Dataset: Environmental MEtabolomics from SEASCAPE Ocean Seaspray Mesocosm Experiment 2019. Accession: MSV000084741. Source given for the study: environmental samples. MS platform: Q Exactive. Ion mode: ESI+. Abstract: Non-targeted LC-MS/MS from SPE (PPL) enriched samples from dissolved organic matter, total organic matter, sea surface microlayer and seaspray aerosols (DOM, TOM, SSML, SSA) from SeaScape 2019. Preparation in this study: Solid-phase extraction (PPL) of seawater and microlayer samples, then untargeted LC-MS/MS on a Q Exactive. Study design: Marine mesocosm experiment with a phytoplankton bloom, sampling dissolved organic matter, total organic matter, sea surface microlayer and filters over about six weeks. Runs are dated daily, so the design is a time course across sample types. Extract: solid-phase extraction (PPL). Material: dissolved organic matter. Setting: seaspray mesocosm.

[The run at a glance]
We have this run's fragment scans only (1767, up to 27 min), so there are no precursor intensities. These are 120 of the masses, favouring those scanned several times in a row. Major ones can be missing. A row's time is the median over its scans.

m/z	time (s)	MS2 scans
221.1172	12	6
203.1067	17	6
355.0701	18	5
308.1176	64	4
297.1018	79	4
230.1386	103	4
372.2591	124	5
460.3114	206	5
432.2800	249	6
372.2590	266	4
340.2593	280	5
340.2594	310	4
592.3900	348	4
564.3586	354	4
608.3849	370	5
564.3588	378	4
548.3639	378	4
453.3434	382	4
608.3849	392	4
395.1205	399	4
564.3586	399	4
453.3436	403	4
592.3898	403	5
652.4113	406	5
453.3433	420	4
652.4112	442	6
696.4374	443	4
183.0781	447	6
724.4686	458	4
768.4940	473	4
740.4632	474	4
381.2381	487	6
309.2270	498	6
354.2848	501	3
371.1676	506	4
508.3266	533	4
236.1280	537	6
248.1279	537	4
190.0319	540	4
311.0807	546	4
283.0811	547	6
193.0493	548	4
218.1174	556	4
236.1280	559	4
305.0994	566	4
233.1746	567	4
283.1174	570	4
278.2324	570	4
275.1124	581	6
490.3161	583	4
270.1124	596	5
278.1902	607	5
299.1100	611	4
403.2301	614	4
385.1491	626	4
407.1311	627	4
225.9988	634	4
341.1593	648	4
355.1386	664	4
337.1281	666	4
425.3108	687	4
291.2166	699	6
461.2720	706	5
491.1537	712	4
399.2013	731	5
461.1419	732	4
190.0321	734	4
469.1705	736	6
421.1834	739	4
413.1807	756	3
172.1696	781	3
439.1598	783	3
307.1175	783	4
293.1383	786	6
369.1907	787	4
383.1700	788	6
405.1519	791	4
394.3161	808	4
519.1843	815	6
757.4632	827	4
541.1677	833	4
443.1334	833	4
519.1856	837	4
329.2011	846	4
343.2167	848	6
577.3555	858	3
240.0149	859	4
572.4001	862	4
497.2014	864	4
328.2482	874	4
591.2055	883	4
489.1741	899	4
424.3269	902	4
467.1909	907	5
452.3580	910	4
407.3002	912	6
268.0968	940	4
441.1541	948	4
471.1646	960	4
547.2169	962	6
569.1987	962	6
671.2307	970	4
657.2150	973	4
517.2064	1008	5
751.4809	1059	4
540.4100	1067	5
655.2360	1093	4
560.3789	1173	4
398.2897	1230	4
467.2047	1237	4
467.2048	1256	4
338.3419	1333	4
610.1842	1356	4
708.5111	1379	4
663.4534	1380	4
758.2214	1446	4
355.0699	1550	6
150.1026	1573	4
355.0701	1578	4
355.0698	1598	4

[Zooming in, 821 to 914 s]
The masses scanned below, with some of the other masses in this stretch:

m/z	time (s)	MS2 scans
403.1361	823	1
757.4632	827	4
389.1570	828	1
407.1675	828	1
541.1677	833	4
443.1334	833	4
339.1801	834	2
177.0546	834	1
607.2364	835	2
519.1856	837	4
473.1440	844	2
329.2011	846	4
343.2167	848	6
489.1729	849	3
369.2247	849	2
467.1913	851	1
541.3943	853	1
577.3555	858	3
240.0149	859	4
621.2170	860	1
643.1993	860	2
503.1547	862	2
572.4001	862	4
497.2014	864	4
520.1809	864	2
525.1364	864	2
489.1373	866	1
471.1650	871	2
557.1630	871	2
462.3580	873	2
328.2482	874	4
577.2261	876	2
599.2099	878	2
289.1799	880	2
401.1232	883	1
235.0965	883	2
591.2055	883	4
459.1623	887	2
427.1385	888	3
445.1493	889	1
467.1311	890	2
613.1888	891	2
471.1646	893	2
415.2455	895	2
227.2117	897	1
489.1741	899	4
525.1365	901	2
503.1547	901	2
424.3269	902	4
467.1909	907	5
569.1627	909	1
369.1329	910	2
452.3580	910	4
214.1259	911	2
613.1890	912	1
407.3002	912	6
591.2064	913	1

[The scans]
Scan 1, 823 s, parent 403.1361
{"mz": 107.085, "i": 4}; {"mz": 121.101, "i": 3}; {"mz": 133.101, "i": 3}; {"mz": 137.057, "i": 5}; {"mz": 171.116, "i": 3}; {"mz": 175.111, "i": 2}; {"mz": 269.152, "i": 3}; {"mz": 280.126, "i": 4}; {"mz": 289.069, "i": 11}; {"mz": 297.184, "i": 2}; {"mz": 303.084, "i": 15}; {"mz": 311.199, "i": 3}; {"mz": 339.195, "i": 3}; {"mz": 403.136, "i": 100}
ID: Likely formula C19H24O8 ([M+Na]+, ion C19H24NaO8+). Estimated probability 0.87.
Fragment ions:
  107.085 C8H11+
  121.101 C9H13+
  133.101 C10H13+
  137.057 C6H10NaO2+
  171.116 C13H15+
  175.111 C12H15O+
  303.084 C14H16NaO6+ loss of C5H8O2
  403.136 C19H24NaO8+ precursor

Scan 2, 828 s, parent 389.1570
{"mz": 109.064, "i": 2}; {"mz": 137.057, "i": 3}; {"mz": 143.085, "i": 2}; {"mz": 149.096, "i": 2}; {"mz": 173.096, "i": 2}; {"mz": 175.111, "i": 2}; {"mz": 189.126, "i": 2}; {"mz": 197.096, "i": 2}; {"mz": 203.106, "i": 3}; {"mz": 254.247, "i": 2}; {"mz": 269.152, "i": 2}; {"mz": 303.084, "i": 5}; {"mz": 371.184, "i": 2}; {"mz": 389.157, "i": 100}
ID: Ion formula probably C19H26NaO7+. Estimated probability 0.82.
Fragment ions:
  109.064 C7H9O+
  137.057 C6H10NaO2+
  143.085 C11H11+
  149.096 C10H13O+
  173.096 C12H13O+
  175.111 C12H15O+
  189.126 C13H17O+
  197.096 C14H13O+
  203.106 C13H15O2+ loss of C6H11NaO5
  303.084 C14H16NaO6+ loss of C5H10O
  389.157 C19H26NaO7+ precursor

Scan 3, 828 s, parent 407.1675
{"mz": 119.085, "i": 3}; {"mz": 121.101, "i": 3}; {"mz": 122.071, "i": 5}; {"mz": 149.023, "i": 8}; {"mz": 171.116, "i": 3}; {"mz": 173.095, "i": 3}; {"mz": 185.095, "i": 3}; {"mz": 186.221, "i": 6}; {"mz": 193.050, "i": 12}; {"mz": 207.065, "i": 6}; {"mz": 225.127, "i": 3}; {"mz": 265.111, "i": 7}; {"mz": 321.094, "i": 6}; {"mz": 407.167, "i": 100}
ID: Likely formula C19H28O8 ([M+Na]+, ion C19H28NaO8+). Estimated probability 0.70.
Fragment ions:
  119.085 C9H11+
  121.101 C9H13+
  149.023 C8H5O3+
  171.116 C13H15+
  173.095 C12H13O+
  185.095 C13H13O+
  193.050 C10H9O4+
  207.065 C11H11O4+
  225.127 C16H17O+
  321.094 C14H18NaO7+ loss of C5H10O
  407.167 C19H28NaO8+ precursor

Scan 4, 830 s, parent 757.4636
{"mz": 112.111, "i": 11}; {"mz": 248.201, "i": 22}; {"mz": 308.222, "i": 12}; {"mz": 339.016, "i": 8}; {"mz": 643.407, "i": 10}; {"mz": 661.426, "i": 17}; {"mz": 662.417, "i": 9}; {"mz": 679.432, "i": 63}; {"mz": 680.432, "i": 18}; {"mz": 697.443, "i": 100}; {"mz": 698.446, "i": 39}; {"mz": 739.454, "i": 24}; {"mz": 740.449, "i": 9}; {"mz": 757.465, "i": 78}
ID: Ion formula probably C42H65N2O10+. This scan alone may not settle the call. Estimated probability 0.85.
Fragment ions:
  112.111 C7H14N+
  248.201 C16H26NO+
  308.222 C18H30NO3+
  679.432 C40H59N2O7+ loss of C2H6O3
  697.443 C40H61N2O8+ loss of C2H4O2
  739.454 C42H63N2O9+ loss of H2O
  757.465 C42H65N2O10+ precursor

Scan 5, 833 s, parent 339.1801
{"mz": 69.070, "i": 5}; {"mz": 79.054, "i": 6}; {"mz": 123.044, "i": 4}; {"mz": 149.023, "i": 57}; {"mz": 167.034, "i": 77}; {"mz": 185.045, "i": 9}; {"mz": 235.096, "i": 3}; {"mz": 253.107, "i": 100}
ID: Likely formula C18H26O6 ([M+H]+, ion C18H27O6+). Estimated probability 0.99. Class: Benzene and substituted derivatives.
Ranked candidates for C18H26O6 [M+H]+:
  bis(3-hydroxy-2,2-dimethylpropyl) benzene-1,4-dicarboxylate, CC(C)(CO)COC(=O)c1ccc(C(=O)OCC(C)(C)CO)cc1 29%
  bis(5-hydroxypentyl) benzene-1,4-dicarboxylate, O=C(OCCCCCO)c1ccc(C(=O)OCCCCCO)cc1 19%
  something else 52%
Fragment ions:
  69.070 C5H9+
  79.054 C6H7+
  149.023 C8H5O3+ loss of C10H22O3
  167.034 C8H7O4+ loss of C10H20O2
  185.045 C8H9O5+ loss of C10H18O
  253.107 C13H17O5+ loss of C5H10O

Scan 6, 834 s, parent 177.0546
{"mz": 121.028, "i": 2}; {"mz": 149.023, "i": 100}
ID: Likely Monoethyl phthalate, CCOC(=O)c1ccccc1C(=O)O or a close isomer (C10H10O4, [M+H-H2O]+). Estimated probability 0.77.
Ranked candidates for C10H10O4 [M+H-H2O]+:
  Monoethyl phthalate, CCOC(=O)c1ccccc1C(=O)O 32%
  something else 68%
Fragment ions:
  149.023 C8H5O3+ loss of C2H4

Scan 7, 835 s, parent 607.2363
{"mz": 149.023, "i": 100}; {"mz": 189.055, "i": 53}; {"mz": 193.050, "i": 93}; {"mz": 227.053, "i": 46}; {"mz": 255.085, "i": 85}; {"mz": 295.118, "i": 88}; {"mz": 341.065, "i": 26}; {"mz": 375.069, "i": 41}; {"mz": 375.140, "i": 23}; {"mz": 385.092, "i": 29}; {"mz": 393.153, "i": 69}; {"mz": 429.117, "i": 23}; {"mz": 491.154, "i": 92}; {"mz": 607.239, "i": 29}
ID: Ion formula probably C28H40NaO13+. This scan alone may not settle the call. Estimated probability 0.71.
Fragment ions:
  149.023 C8H5O3+
  189.055 C11H9O3+
  193.050 C10H9O4+
  227.053 C8H12NaO6+
  255.085 C12H15O6+
  295.118 C15H19O6+
  375.069 C16H16NaO9+
  375.140 C18H24NaO7+
  393.153 C20H25O8+
  607.239 C28H40NaO13+ precursor

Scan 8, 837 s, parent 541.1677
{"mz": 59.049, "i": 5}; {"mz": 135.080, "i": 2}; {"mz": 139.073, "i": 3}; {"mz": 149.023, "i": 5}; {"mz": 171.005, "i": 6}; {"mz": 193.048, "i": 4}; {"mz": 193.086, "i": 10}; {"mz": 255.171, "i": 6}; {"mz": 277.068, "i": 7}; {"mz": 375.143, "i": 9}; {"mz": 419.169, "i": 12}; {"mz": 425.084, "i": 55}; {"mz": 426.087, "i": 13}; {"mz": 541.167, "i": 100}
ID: Likely formula C26H30O11 ([M+Na]+, ion C26H30NaO11+). Estimated probability 0.93. Class: Carboxylic acids and derivatives.
Fragment ions:
  59.049 C3H7O+
  139.073 C6H12NaO2+
  149.023 C8H5O3+
  193.048 C8H10NaO4+
  193.086 C11H13O3+
  255.171 C16H24NaO+
  277.068 C12H14NaO6+
  375.143 C20H23O7+ loss of C6H7NaO4
  419.169 C22H27O8+ loss of C4H3NaO3
  425.084 C20H18NaO9+ loss of C6H12O2
  541.167 C26H30NaO11+ precursor

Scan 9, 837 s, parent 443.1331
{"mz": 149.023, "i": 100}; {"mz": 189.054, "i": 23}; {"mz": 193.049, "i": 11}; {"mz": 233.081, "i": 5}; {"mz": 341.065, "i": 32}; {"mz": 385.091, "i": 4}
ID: Ion formula probably C23H23O9+. Estimated probability 0.90.
Fragment ions:
  149.023 C8H5O3+
  189.054 C11H9O3+
  193.049 C10H9O4+
  233.081 C13H13O4+
  341.065 C18H13O7+ loss of C5H10O2
  385.091 C20H17O8+ loss of C3H6O

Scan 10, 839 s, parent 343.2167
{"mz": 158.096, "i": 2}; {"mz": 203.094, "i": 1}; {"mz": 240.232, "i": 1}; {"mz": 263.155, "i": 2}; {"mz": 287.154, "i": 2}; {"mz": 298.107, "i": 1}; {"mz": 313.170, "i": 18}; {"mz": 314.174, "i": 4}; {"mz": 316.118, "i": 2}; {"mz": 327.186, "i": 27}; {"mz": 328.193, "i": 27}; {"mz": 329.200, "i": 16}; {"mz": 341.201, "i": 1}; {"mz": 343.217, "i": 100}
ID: Ion formula C24H27N2+; adduct and structure open. Estimated probability 0.99.
Fragment ions:
  158.096 C11H12N+ loss of C13H15N
  263.155 C18H19N2+ loss of C6H8
  287.154 C20H19N2+ loss of C4H8
  313.170 C22H21N2+ loss of C2H6
  327.186 C23H23N2+ loss of CH4
  328.193 C23H24N2+•
  329.200 C23H25N2+ loss of CH2
  343.217 C24H27N2+ precursor

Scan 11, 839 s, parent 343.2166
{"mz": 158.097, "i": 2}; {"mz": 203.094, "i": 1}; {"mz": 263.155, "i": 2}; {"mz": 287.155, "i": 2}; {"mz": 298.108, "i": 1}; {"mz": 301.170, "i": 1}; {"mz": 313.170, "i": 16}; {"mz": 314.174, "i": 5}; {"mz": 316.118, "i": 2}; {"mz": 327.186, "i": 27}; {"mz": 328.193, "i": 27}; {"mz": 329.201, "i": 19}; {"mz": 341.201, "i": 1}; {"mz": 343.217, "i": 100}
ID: Ion formula C24H27N2+; adduct and structure open. Estimated probability 0.99.
Fragment ions:
  158.097 C11H12N+ loss of C13H15N
  263.155 C18H19N2+ loss of C6H8
  287.155 C20H19N2+ loss of C4H8
  313.170 C22H21N2+ loss of C2H6
  327.186 C23H23N2+ loss of CH4
  328.193 C23H24N2+•
  329.201 C23H25N2+ loss of CH2
  343.217 C24H27N2+ precursor

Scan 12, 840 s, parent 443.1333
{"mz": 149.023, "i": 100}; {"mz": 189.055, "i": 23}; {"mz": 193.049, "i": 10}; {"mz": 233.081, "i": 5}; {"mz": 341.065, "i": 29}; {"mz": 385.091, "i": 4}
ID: Ion formula probably C23H23O9+. Estimated probability 0.90.
Fragment ions:
  149.023 C8H5O3+
  189.055 C11H9O3+
  193.049 C10H9O4+
  233.081 C13H13O4+
  341.065 C18H13O7+ loss of C5H10O2
  385.091 C20H17O8+ loss of C3H6O

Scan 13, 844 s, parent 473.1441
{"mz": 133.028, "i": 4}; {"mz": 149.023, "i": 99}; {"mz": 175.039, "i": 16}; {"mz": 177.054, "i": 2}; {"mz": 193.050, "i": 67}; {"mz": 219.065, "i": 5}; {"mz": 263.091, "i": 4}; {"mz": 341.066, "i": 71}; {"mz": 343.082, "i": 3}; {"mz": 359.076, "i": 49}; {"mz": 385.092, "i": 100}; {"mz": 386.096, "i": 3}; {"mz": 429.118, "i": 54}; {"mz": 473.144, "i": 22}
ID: Ion formula C24H25O10+; adduct and structure open. Estimated probability 0.96. Class: Carboxylic acids and derivatives.
Fragment ions:
  149.023 C8H5O3+
  175.039 C10H7O3+
  193.050 C10H9O4+
  219.065 C12H11O4+
  263.091 C14H15O5+
  341.066 C18H13O7+ loss of C6H12O3
  359.076 C18H15O8+ loss of C6H10O2
  385.092 C20H17O8+ loss of C4H8O2
  429.118 C22H21O9+ loss of C2H4O
  473.144 C24H25O10+ precursor

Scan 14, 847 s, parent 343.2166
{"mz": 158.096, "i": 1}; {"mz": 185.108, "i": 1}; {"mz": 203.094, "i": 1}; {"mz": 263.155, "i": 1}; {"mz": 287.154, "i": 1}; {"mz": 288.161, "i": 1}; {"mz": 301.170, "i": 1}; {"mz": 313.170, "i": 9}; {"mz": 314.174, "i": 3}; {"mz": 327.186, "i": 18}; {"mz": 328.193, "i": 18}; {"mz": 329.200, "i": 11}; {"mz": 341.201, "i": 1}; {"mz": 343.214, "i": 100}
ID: Ion formula C24H27N2+; adduct and structure open. Estimated probability 0.99.
Fragment ions:
  158.096 C11H12N+ loss of C13H15N
  263.155 C18H19N2+ loss of C6H8
  287.154 C20H19N2+ loss of C4H8
  313.170 C22H21N2+ loss of C2H6
  327.186 C23H23N2+ loss of CH4
  328.193 C23H24N2+•
  329.200 C23H25N2+ loss of CH2
  343.214 C24H27N2+ precursor

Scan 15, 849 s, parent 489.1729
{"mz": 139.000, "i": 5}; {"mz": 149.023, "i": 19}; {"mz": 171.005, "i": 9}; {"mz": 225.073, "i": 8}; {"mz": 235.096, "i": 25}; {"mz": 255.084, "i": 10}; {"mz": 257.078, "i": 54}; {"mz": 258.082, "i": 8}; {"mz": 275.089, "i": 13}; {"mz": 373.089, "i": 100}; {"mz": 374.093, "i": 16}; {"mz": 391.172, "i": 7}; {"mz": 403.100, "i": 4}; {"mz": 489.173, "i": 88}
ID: Likely formula C23H30O10 ([M+Na]+, ion C23H30NaO10+). Estimated probability 0.96.
Fragment ions:
  139.000 C4H4NaO4+
  149.023 C8H5O3+
  225.073 C9H14NaO5+
  235.096 C13H15O4+
  255.084 C10H16NaO6+
  257.078 C13H14NaO4+
  275.089 C13H16NaO5+
  373.089 C17H18NaO8+ loss of C6H12O2
  391.172 C19H28NaO7+ loss of C4H2O3
  403.100 C18H20NaO9+ loss of C5H10O
  489.173 C23H30NaO10+ precursor

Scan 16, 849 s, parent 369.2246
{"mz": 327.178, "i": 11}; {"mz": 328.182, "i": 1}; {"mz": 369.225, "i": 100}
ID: Likely formula C18H34O6 ([M+Na]+, ion C18H34NaO6+). Estimated probability 0.79.
Fragment ions:
  327.178 C15H28NaO6+ loss of C3H6
  369.225 C18H34NaO6+ precursor

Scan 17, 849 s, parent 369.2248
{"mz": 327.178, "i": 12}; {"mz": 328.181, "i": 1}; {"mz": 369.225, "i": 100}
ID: Likely formula C18H34O6 ([M+Na]+, ion C18H34NaO6+). Estimated probability 0.79.
Fragment ions:
  327.178 C15H28NaO6+ loss of C3H6
  369.225 C18H34NaO6+ precursor

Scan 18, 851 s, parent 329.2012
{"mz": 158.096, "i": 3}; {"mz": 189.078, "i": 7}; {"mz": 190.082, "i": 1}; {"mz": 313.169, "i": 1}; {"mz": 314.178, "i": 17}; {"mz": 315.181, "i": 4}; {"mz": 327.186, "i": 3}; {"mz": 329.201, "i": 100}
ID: Ion formula probably C23H25N2+. Estimated probability 0.87.
Fragment ions:
  158.096 C11H12N+ loss of C12H13N
  313.169 C22H21N2+ loss of CH4
  314.178 C22H22N2+•
  329.201 C23H25N2+ precursor

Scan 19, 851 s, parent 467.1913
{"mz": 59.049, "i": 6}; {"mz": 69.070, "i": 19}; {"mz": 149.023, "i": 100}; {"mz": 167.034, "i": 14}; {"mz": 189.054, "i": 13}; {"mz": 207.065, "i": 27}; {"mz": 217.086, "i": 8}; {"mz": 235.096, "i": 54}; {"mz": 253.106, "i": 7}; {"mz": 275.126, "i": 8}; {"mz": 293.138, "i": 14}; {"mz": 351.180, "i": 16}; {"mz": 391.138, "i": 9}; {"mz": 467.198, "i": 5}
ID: Appears at about the same time as scan 15, and together they fit one molecule, C23H30O10, as [M+Na]+ there and [M+H]+ here. That would make the ion C23H31O10+.
Fragment ions:
  59.049 C3H7O+
  69.070 C5H9+
  149.023 C8H5O3+
  167.034 C8H7O4+
  189.054 C11H9O3+
  207.065 C11H11O4+
  217.086 C13H13O3+
  235.096 C13H15O4+
  253.106 C13H17O5+
  293.138 C16H21O5+ loss of C7H10O5
  351.180 C19H27O6+ loss of C4H4O4
  391.138 C20H23O8+ loss of C3H8O2

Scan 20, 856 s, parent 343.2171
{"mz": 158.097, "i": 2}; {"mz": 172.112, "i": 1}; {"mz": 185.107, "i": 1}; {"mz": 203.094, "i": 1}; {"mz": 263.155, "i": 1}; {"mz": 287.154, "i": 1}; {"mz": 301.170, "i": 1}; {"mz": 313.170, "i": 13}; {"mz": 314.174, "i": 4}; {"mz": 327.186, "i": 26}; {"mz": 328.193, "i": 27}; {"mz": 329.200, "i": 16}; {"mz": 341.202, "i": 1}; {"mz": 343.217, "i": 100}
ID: Ion formula C24H27N2+; adduct and structure open. Estimated probability 0.99.
Fragment ions:
  158.097 C11H12N+ loss of C13H15N
  263.155 C18H19N2+ loss of C6H8
  287.154 C20H19N2+ loss of C4H8
  313.170 C22H21N2+ loss of C2H6
  327.186 C23H23N2+ loss of CH4
  328.193 C23H24N2+•
  329.200 C23H25N2+ loss of CH2
  343.217 C24H27N2+ precursor

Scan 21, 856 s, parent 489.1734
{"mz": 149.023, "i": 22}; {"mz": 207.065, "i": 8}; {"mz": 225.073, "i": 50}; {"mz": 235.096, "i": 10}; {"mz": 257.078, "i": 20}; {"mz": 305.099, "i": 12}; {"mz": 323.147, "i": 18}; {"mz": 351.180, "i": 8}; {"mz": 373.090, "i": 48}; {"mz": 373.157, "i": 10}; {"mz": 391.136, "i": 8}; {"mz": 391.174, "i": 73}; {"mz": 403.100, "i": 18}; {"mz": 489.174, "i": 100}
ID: Likely formula C23H30O10 ([M+Na]+, ion C23H30NaO10+). Estimated probability 0.92.
Fragment ions:
  149.023 C8H5O3+
  207.065 C11H11O4+
  225.073 C9H14NaO5+
  235.096 C13H15O4+
  257.078 C13H14NaO4+
  305.099 C14H18NaO6+ loss of C9H12O4
  323.147 C15H24NaO6+ loss of C8H6O4
  351.180 C19H27O6+ loss of C4H3NaO4
  373.090 C17H18NaO8+ loss of C6H12O2
  391.136 C18H24NaO8+ loss of C5H6O2
  403.100 C18H20NaO9+ loss of C5H10O
  489.174 C23H30NaO10+ precursor

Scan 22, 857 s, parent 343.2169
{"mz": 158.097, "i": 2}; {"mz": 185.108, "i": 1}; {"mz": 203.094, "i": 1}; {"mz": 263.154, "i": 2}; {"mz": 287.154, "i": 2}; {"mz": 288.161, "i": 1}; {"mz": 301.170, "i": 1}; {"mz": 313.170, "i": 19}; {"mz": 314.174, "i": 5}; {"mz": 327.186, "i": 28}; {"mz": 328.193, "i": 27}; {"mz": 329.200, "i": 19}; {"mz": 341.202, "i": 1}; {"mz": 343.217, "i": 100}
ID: Ion formula C24H27N2+; adduct and structure open. Estimated probability 0.99.
Fragment ions:
  158.097 C11H12N+ loss of C13H15N
  263.154 C18H19N2+ loss of C6H8
  287.154 C20H19N2+ loss of C4H8
  301.170 C21H21N2+ loss of C3H6
  313.170 C22H21N2+ loss of C2H6
  327.186 C23H23N2+ loss of CH4
  328.193 C23H24N2+•
  329.200 C23H25N2+ loss of CH2
  343.217 C24H27N2+ precursor

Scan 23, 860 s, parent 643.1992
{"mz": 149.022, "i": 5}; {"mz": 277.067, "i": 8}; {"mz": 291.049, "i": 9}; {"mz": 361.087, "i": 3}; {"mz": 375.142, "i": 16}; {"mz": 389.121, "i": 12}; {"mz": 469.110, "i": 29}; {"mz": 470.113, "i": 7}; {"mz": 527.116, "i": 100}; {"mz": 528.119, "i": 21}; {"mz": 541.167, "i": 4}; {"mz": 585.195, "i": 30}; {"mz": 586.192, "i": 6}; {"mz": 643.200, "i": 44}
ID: Likely formula C30H36O14 ([M+Na]+, ion C30H36NaO14+). Estimated probability 0.91.
Fragment ions:
  149.022 C8H5O3+
  291.049 C14H11O7+
  389.121 C18H22NaO8+
  469.110 C22H22NaO10+ loss of C8H14O4
  527.116 C24H24NaO12+ loss of C6H12O2
  643.200 C30H36NaO14+ precursor

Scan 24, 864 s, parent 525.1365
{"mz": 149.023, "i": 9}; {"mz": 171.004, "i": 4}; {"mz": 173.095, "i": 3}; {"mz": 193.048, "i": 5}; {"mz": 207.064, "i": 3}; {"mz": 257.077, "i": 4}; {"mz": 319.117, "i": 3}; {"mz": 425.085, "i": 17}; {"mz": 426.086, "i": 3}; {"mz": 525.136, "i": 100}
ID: Likely formula C25H26O11 ([M+Na]+, ion C25H26NaO11+). Estimated probability 0.91.
Fragment ions:
  149.023 C8H5O3+
  173.095 C12H13O+
  193.048 C8H10NaO4+
  207.064 C11H11O4+
  319.117 C17H19O6+
  525.136 C25H26NaO11+ precursor

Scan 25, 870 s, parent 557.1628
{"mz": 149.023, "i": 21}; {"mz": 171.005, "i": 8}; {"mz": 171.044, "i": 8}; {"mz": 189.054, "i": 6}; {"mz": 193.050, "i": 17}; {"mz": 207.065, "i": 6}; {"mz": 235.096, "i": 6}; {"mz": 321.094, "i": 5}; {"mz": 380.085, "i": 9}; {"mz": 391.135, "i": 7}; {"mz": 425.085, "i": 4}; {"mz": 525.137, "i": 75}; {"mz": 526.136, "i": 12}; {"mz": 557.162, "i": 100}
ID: Likely formula C26H30O12 ([M+Na]+, ion C26H30NaO12+). Estimated probability 0.94.
Fragment ions:
  149.023 C8H5O3+
  171.044 C11H7O2+
  189.054 C11H9O3+
  193.050 C10H9O4+
  207.065 C11H11O4+
  235.096 C13H15O4+
  321.094 C14H18NaO7+
  380.085 C19H17NaO7+•
  391.135 C18H24NaO8+ loss of C8H6O4
  425.085 C20H18NaO9+ loss of C6H12O3
  525.137 C25H26NaO11+ loss of CH4O
  557.162 C26H30NaO12+ precursor

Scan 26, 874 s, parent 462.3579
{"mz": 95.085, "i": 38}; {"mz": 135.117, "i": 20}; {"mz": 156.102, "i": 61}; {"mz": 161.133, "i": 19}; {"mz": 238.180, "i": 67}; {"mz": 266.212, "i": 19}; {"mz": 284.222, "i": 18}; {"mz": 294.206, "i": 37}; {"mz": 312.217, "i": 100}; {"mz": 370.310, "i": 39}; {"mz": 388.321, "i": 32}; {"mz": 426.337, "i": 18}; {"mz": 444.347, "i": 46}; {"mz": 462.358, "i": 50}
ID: Ion formula C28H48NO4+; adduct and structure open. Estimated probability 0.99.
Fragment ions:
  95.085 C7H11+
  135.117 C10H15+
  156.102 C8H14NO2+
  161.133 C12H17+
  238.180 C14H24NO2+
  266.212 C16H28NO2+ loss of C12H20O2
  284.222 C16H30NO3+ loss of C12H18O
  294.206 C17H28NO3+ loss of C11H20O
  312.217 C17H30NO4+ loss of C11H18
  370.310 C25H40NO+ loss of C3H8O3
  388.321 C25H42NO2+ loss of C3H6O2
  426.337 C28H44NO2+ loss of 2 H2O
  444.347 C28H46NO3+ loss of H2O
  462.358 C28H48NO4+ precursor

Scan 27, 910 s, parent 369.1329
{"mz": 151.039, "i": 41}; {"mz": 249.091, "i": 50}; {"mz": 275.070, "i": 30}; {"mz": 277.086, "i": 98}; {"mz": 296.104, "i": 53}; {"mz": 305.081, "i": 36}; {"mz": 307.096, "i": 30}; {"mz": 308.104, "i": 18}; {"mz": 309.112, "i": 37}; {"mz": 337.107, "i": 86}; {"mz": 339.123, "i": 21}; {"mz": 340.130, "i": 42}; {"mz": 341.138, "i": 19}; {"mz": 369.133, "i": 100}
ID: Likely formula C21H20O6 ([M+H]+, ion C21H21O6+). Estimated probability 0.97.
Fragment ions:
  151.039 C8H7O3+
  249.091 C17H13O2+ loss of C4H8O4
  275.070 C18H11O3+
  277.086 C18H13O3+ loss of C3H8O3
  296.104 C18H16O4+•
  305.081 C19H13O4+
  307.096 C19H15O4+ loss of C2H6O2
  308.104 C19H16O4+•
  309.112 C19H17O4+ loss of C2H4O2
  337.107 C20H17O5+ loss of CH4O
  339.123 C20H19O5+ loss of CH2O
  340.130 C20H20O5+•
  341.138 C20H21O5+ loss of CO
  369.133 C21H21O6+ precursor

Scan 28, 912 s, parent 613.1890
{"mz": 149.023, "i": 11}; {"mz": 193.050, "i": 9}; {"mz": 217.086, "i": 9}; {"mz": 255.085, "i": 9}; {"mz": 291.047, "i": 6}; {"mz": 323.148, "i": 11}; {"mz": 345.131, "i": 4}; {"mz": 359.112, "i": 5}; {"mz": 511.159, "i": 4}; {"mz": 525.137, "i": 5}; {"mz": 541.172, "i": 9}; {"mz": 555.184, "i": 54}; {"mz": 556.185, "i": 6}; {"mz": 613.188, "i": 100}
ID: Likely formula C29H34O13 ([M+Na]+, ion C29H34NaO13+). Estimated probability 0.95.
Fragment ions:
  149.023 C8H5O3+
  193.050 C10H9O4+
  217.086 C13H13O3+
  255.085 C12H15O6+
  291.047 C12H12NaO7+
  323.148 C17H23O6+
  345.131 C17H22NaO6+
  359.112 C19H19O7+
  613.188 C29H34NaO13+ precursor

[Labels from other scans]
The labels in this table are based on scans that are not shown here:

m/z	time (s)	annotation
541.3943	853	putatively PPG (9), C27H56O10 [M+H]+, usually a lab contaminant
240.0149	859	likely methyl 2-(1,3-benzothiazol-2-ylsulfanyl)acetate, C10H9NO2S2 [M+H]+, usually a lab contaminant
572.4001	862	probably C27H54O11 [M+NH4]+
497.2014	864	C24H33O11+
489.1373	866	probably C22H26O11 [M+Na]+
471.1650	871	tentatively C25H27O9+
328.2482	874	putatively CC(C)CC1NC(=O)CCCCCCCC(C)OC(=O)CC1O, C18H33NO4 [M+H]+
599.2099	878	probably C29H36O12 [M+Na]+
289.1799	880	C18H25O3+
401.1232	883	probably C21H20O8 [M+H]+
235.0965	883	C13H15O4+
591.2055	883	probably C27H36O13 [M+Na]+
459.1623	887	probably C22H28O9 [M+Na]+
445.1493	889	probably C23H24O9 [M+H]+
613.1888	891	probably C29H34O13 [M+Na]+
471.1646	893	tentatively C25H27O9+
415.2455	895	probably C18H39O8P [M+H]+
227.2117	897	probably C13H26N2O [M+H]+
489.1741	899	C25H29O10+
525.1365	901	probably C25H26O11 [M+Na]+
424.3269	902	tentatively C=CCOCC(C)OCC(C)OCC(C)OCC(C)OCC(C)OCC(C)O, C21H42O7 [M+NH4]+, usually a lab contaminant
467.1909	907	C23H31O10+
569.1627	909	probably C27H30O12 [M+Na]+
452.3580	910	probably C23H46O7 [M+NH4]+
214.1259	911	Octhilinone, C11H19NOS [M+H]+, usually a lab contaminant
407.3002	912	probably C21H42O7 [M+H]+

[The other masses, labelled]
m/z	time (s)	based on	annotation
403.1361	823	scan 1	probably C19H24O8 [M+Na]+
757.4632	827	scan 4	tentatively C42H65N2O10+
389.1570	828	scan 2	tentatively C19H26NaO7+
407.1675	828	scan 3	probably C19H28O8 [M+Na]+
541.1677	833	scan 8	probably C26H30O11 [M+Na]+
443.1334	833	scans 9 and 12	tentatively C23H23O9+
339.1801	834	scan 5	probably C18H26O6 [M+H]+
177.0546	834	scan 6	likely Monoethyl phthalate or an isomer, C10H10O4 [M+H-H2O]+, usually a lab contaminant
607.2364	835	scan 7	tentatively C28H40NaO13+
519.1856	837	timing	probably [M+H]+ of the molecule that gives 541.1677 (C26H30O11)
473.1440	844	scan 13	C24H25O10+
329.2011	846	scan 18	tentatively C23H25N2+
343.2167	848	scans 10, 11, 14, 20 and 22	C24H27N2+
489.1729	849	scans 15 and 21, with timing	probably [M+Na]+ of the molecule that gives 467.1913 (C23H30O10)
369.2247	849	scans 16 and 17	probably C18H34O6 [M+Na]+
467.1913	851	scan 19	probably C23H30O10 [M+H]+
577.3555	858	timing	probably [M+Na]+ of the molecule that gives 572.4001 (C27H54O11)
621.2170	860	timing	probably [M+H]+ of the molecule that gives 643.1993 (C30H36O14)
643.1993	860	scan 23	probably C30H36O14 [M+Na]+
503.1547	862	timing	probably [M+H]+ of the molecule that gives 525.1364 (C25H26O11)
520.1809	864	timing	probably [M+NH4]+ of the molecule that gives 525.1364 (C25H26O11)
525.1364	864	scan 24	probably C25H26O11 [M+Na]+
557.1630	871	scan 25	probably C26H30O12 [M+Na]+
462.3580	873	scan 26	C28H48NO4+
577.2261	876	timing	probably [M+H]+ of the molecule that gives 599.2099 (C29H36O12)
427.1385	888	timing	probably [M+H-H2O]+ of the molecule that gives 445.1493 (C23H24O9)
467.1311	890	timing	probably [M+Na]+ of the molecule that gives 445.1493 (C23H24O9)
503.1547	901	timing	probably [M+H]+ of the molecule that gives 525.1365 (C25H26O11)
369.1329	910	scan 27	probably C21H20O6 [M+H]+
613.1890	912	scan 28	probably C29H34O13 [M+Na]+
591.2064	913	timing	probably [M+H]+ of the molecule that gives 613.1890 (C29H34O13)

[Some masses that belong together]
- At 833 s, 2 masses probably come from one molecule, C26H30O11: 541.1677 [M+Na]+ and 519.1856 [M+H]+.
- At 851 s, 2 masses probably come from one molecule, C23H30O10: 467.1913 [M+H]+ and 489.1729 [M+Na]+.
- At 860 s, 2 masses probably come from one molecule, C30H36O14: 643.1993 [M+Na]+ and 621.2170 [M+H]+.
- At 862 s, 2 masses probably come from one molecule, C27H54O11: 572.4001 [M+NH4]+ and 577.3555 [M+Na]+.
- At 864 s, 3 masses probably come from one molecule, C25H26O11: 525.1364 [M+Na]+, 503.1547 [M+H]+ and 520.1809 [M+NH4]+.
- At 878 s, 2 masses probably come from one molecule, C29H36O12: 599.2099 [M+Na]+ and 577.2261 [M+H]+.
- At 889 s, 3 masses probably come from one molecule, C23H24O9: 445.1493 [M+H]+, 467.1311 [M+Na]+ and 427.1385 [M+H-H2O]+.
- At 901 s, 2 masses probably come from one molecule, C25H26O11: 525.1365 [M+Na]+ and 503.1547 [M+H]+.
- At 912 s, 2 masses probably come from one molecule, C29H34O13: 613.1890 [M+Na]+ and 591.2064 [M+H]+.